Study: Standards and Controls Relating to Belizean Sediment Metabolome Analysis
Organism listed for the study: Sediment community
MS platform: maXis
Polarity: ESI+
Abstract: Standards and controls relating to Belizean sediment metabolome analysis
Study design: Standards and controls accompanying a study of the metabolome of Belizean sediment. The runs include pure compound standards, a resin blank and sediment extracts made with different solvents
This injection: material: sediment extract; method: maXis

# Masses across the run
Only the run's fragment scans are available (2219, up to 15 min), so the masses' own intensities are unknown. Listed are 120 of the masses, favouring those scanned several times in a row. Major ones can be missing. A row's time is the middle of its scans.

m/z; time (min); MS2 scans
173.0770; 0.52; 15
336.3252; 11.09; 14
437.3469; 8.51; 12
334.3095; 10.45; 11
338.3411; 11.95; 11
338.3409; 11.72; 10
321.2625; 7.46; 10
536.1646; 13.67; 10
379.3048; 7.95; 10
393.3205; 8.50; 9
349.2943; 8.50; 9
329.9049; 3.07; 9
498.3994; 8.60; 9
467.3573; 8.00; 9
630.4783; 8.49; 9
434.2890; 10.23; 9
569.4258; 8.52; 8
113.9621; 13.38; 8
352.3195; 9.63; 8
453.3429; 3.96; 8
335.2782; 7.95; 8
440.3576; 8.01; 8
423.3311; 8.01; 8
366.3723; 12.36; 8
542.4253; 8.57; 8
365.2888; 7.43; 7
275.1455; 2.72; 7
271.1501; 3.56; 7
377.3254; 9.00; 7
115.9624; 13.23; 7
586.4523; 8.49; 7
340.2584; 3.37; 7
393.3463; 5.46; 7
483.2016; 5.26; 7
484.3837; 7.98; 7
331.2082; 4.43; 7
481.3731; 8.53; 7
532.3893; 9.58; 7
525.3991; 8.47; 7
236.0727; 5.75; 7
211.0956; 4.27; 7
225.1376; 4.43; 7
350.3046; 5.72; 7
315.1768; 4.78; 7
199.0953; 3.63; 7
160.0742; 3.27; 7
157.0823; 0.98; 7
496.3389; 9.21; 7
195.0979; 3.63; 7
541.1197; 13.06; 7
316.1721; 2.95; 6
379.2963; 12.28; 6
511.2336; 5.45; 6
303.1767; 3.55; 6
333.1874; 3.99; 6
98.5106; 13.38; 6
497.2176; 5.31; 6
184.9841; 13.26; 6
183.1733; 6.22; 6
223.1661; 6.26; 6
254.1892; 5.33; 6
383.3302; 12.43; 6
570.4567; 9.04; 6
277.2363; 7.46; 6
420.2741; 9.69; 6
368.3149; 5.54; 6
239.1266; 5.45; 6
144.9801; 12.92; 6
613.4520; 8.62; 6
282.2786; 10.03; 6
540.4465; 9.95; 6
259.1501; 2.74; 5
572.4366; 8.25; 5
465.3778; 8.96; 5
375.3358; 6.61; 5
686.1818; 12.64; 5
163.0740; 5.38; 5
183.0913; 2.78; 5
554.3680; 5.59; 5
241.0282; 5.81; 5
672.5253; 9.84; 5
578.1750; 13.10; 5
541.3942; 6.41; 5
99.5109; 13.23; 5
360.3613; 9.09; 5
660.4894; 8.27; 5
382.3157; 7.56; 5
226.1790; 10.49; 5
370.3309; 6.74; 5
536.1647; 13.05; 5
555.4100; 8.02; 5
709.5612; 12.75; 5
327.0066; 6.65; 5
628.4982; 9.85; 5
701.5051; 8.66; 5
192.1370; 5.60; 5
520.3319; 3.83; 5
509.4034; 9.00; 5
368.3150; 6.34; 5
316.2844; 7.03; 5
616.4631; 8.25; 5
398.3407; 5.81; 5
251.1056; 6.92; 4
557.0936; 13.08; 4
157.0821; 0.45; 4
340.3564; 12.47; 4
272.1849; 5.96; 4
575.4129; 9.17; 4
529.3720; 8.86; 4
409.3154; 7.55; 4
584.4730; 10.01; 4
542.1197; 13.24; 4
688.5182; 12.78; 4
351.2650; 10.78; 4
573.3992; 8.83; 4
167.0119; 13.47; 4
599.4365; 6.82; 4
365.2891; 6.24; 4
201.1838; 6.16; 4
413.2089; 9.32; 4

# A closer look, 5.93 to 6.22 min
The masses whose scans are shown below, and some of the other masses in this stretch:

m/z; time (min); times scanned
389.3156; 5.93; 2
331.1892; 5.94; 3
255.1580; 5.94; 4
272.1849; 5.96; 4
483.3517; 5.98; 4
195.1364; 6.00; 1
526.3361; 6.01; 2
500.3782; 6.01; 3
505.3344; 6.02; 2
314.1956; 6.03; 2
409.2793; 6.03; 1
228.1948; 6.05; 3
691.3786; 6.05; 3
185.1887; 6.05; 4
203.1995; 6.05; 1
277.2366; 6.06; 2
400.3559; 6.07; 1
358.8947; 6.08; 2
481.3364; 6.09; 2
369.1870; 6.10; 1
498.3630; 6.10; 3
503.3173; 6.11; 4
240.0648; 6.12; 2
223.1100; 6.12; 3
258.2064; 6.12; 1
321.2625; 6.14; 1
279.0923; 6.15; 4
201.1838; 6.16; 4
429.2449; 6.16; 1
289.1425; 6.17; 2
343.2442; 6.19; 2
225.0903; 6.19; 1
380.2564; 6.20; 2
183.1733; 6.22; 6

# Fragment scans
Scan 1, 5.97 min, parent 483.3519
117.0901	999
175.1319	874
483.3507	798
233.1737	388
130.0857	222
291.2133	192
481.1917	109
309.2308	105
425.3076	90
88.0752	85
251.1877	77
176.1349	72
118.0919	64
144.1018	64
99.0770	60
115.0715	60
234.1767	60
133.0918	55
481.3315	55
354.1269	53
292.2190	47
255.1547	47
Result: [M+H]+ of C24H50O9; a weak lead is PPG (8), CC(O)COC(C)COC(C)COC(C)COC(C)COC(C)COC(C)COC(C)CO or something close to it. This ion alone may not settle the call.
Annotated peaks:
  483.3507: C24H51O9+ (precursor)
  425.3076: C21H45O8+ (loss of C3H6O)
  291.2133: C15H31O5+ (loss of C9H20O4)
  233.1737: C12H25O4+
  175.1319: C9H19O3+
  117.0901: C6H13O2+

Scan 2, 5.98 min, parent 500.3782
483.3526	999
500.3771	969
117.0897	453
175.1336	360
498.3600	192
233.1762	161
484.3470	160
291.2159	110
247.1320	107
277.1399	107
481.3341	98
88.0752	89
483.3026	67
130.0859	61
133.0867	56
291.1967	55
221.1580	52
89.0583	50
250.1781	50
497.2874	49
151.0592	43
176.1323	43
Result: Appears at about the same time as scan 1, and together they fit one molecule, C24H50O9, as [M+H]+ there and [M+NH4]+ here. So this ion is probably C24H54NO9+.

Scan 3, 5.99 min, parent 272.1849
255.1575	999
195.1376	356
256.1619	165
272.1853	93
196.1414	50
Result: Tentative composition C14H26NO4+. This scan alone may not settle the call.
Annotated peaks:
  272.1853: C14H26NO4+ (precursor)
  255.1575: C14H23O4+ (loss of NH3)

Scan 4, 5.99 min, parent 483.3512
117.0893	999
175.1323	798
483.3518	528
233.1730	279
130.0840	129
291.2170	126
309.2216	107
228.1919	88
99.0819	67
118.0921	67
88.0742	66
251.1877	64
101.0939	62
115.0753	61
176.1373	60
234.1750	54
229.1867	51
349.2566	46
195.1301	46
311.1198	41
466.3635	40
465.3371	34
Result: [M+H]+ of C24H50O9; a weak lead is PPG (8), CC(O)COC(C)COC(C)COC(C)COC(C)COC(C)COC(C)COC(C)CO or something close to it. This ion alone may not settle the call.
Annotated peaks:
  483.3518: C24H51O9+ (precursor)
  349.2566: C18H37O6+ (loss of C6H14O3)
  233.1730: C12H25O4+
  175.1323: C9H19O3+
  117.0893: C6H13O2+
  115.0753: C6H11O2+

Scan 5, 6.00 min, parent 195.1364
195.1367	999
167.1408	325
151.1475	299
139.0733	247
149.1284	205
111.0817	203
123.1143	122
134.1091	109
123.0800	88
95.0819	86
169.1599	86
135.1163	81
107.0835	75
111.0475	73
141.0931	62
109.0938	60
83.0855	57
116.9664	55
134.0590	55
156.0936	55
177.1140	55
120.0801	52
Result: Losses from the precursor: CO to 167.1408, C4H8 to 139.0733. Small ions: 151.1475 C11H19+, 135.1163 C10H15+, 123.0800 C8H11O+, 120.0801 C8H10N+, 83.0855 C6H11+.

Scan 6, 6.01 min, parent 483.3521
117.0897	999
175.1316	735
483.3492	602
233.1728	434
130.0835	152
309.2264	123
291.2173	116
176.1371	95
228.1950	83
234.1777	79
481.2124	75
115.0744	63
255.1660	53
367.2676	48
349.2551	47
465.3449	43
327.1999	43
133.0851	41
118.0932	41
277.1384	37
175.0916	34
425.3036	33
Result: Tentatively PPG (8), CC(O)COC(C)COC(C)COC(C)COC(C)COC(C)COC(C)COC(C)CO (C24H50O9, [M+H]+).
Candidates for C24H50O9 [M+H]+, with the chance of each:
  PPG (8), CC(O)COC(C)COC(C)COC(C)COC(C)COC(C)COC(C)COC(C)CO: 0.57
  CC(O)COC(C)COC(C)COC(C)COCC(C)OCC(C)OCC(C)OCC(C)O: 0.06
  OCCCOCCCOCCCOCCCOCCCOCCCOCCCOCCCO: 0.06
  none of these: 0.31
Annotated peaks:
  483.3492: C24H51O9+ (precursor)
  367.2676: C18H39O7+ (loss of C6H12O2)
  349.2551: C18H37O6+ (loss of C6H14O3)
  327.1999: C14H31O8+ (loss of C10H20O)
  233.1728: C12H25O4+
  175.1316: C9H19O3+
  133.0851: C6H13O3+
  117.0897: C6H13O2+
  115.0744: C6H11O2+

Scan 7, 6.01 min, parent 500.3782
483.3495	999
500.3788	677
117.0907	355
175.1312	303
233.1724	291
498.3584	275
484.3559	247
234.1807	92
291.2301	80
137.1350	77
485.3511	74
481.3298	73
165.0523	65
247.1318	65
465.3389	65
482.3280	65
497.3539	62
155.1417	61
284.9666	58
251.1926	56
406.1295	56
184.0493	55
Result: Appears at about the same time as scan 1, and together they fit one molecule, C24H50O9, as [M+H]+ there and [M+NH4]+ here. From this scan alone: Losses from the precursor: NH3 to 483.3495. Small ions: 117.0907 C6H13O2+.

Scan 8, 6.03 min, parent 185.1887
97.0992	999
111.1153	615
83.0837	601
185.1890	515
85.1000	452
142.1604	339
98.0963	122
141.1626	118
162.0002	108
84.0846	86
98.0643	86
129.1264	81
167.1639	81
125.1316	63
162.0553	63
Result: Small ions: 141.1626 C10H21+, 129.1264 C8H17O+, 125.1316 C9H17+, 85.1000 C6H13+.

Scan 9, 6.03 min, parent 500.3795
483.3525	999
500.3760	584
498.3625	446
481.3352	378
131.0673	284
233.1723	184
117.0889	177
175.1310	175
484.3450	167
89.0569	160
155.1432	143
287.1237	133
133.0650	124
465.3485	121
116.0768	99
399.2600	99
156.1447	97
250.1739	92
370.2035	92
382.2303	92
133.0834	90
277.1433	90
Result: Appears at about the same time as scan 1, and together they fit one molecule, C24H50O9, as [M+H]+ there and [M+NH4]+ here. So this ion is probably C24H54NO9+.

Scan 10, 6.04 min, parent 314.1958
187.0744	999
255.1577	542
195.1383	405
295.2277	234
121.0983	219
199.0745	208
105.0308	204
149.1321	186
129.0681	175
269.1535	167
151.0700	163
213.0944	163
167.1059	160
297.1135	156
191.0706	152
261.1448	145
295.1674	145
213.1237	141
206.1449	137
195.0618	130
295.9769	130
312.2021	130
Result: Tentative composition C16H28NO5+. The call may need more than this one scan. Some main peaks are unassigned, so the spectrum may be mixed.

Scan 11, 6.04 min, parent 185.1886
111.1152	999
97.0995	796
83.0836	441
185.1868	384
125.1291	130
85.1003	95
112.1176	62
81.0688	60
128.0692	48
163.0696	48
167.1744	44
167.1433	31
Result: Small ions: 85.1003 C6H13+.

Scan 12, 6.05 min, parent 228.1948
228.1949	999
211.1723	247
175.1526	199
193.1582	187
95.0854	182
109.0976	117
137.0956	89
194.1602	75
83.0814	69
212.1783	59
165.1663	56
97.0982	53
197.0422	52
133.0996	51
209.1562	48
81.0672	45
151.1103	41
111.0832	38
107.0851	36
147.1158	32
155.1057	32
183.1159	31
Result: Composition C13H26NO2+; not identified further.

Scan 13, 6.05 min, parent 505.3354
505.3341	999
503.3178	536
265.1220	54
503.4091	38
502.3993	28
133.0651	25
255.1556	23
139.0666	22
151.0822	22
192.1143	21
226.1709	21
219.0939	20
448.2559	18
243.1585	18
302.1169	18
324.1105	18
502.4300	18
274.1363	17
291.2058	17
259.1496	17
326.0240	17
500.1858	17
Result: Appears at about the same time as scan 1, and the two masses fit one molecule, C24H50O9, as [M+H]+ there and [M+Na]+ here. So this ion is probably C24H50NaO9+.

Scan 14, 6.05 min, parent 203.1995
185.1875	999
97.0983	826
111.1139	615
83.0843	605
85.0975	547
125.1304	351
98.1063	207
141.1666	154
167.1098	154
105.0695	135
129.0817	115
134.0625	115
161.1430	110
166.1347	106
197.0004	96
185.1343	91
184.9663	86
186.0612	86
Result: Tentative composition C12H27O2+. The call may need more than this one scan. Some main peaks are unassigned, so the spectrum may be mixed.

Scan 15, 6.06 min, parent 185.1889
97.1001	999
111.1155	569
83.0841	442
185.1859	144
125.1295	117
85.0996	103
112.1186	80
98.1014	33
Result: Small ions: 111.1155 C8H15+, 97.1001 C7H13+.

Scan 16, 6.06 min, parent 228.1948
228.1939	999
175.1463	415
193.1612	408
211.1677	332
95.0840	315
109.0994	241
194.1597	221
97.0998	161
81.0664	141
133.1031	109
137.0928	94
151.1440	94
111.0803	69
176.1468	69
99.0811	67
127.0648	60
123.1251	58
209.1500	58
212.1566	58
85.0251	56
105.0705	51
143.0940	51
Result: Tentatively 1-(heptan-2-ylamino)cyclopentane-1-carboxylic acid, CCCCCC(C)NC1(C(=O)O)CCCC1 (C13H25NO2, [M+H]+).

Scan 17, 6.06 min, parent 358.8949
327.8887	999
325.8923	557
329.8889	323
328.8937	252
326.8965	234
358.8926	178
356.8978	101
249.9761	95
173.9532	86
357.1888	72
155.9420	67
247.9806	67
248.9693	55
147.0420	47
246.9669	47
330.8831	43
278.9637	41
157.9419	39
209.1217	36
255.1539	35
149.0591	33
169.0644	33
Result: Likely inorganic or metal-containing ion.

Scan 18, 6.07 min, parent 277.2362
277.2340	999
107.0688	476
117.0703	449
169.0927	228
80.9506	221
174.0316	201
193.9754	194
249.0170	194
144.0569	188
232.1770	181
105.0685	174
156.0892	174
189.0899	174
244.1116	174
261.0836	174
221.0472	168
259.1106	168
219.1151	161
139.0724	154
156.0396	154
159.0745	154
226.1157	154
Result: Losses from the precursor: C2H7N to 232.1770. Small ions: 107.0688 C4H11O3+.

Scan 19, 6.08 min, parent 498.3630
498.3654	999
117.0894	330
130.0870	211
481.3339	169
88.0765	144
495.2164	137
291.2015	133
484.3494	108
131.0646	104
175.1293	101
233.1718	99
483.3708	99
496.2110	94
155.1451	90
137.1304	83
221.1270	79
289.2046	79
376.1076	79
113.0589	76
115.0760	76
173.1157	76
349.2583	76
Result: Losses from the precursor: NH3 to 481.3339. Small ions: 113.0589 C6H9O2+.

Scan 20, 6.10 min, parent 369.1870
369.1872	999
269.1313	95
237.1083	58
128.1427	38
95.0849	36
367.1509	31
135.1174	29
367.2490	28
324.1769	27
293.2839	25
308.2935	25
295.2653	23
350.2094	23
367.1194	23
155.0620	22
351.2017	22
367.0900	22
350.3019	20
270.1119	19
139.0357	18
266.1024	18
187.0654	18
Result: Small ions: 128.1427 C8H18N+, 95.0849 C7H11+.

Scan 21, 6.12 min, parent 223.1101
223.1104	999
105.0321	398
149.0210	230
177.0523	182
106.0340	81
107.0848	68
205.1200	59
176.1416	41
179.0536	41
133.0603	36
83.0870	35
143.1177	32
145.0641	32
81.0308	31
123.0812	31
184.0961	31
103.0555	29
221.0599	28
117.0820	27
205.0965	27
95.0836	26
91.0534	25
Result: Composition C16H15O+; not identified further. This scan alone may not settle the call.

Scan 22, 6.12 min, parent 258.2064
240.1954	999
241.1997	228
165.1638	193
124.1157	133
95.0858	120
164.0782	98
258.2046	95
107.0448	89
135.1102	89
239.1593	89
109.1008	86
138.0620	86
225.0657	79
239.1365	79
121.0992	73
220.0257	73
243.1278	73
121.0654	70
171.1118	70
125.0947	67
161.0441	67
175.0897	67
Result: Tentative composition C14H28NO3+.

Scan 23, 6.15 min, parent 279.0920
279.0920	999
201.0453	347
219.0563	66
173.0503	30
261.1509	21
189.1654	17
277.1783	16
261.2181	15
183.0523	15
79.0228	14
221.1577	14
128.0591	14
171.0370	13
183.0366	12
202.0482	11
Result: Tentatively Triphenylphosphine oxide, O=P(c1ccccc1)(c1ccccc1)c1ccccc1 (C18H15OP, [M+H]+).
Candidates for C18H15OP [M+H]+, with the chance of each:
  Triphenylphosphine oxide, O=P(c1ccccc1)(c1ccccc1)c1ccccc1: 0.62
  none of these: 0.38
Annotated peaks:
  279.0920: C18H16OP+ (precursor)
  201.0453: C12H10OP+ (loss of C6H6)

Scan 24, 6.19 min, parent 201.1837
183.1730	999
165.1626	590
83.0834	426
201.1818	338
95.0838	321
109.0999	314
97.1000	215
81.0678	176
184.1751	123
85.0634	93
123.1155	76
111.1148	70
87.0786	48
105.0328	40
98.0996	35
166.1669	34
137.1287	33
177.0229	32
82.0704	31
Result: Tentative composition C12H25O2+.
Annotated peaks:
  201.1818: C12H25O2+ (precursor)
  183.1730: C12H23O+ (loss of H2O)
  165.1626: C12H21+ (loss of 2 H2O)
  123.1155: C9H15+
  109.0999: C8H13+
  97.1000: C7H13+ (loss of C5H12O2)
  85.0634: C5H9O+ (loss of C7H16O)

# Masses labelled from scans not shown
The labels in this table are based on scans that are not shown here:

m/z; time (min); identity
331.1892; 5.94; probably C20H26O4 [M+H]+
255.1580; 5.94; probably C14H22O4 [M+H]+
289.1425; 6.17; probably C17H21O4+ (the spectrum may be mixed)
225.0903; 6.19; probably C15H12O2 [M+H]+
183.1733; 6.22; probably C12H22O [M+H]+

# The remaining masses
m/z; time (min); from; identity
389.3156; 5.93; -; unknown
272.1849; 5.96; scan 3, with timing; probably [M+NH4]+ of the molecule that gives 255.1580 (C14H22O4)
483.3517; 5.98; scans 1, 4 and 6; tentatively PPG (8) or an isomer, C24H50O9 [M+H]+, usually a lab contaminant
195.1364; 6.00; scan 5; unknown
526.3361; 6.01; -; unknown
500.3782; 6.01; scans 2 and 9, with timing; probably [M+NH4]+ of the molecule that gives 483.3517 (tentatively PPG (8) or an isomer), usually a lab contaminant
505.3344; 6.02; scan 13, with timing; probably [M+Na]+ of the molecule that gives 483.3517 (tentatively PPG (8) or an isomer), usually a lab contaminant
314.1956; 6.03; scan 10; tentatively C16H28NO5+ (the spectrum may be mixed)
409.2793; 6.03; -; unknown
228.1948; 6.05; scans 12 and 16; tentatively 1-(heptan-2-ylamino)cyclopentane-1-carboxylic acid, C13H25NO2 [M+H]+
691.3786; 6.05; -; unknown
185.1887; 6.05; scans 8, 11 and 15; unknown
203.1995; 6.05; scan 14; tentatively C12H27O2+ (the spectrum may be mixed)
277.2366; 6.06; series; probably a PEG-type polymer or detergent, one of a series 44.026 Da apart in neutral mass
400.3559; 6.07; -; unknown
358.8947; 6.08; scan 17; probably an inorganic or metal-containing ion
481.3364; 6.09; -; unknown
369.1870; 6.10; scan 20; unknown
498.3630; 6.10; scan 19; unknown
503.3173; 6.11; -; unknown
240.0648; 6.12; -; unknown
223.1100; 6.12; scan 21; probably C16H15O+
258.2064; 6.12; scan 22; tentatively C14H28NO3+
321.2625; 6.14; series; probably a PEG-type polymer or detergent, one of a series 44.026 Da apart in neutral mass
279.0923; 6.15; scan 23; tentatively Triphenylphosphine oxide, C18H15OP [M+H]+, usually a lab contaminant
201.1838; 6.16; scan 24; tentatively C12H25O2+
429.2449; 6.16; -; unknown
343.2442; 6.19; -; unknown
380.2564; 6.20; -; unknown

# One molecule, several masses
- At 5.94 min, 2 masses probably come from one molecule, C14H22O4: 255.1580 [M+H]+ and 272.1849 [M+NH4]+.
- At 5.98 min, 3 masses probably come from one molecule, tentatively PPG (8) or an isomer (C24H50O9), usually a lab contaminant: 483.3517 [M+H]+, 505.3344 [M+Na]+ and 500.3782 [M+NH4]+.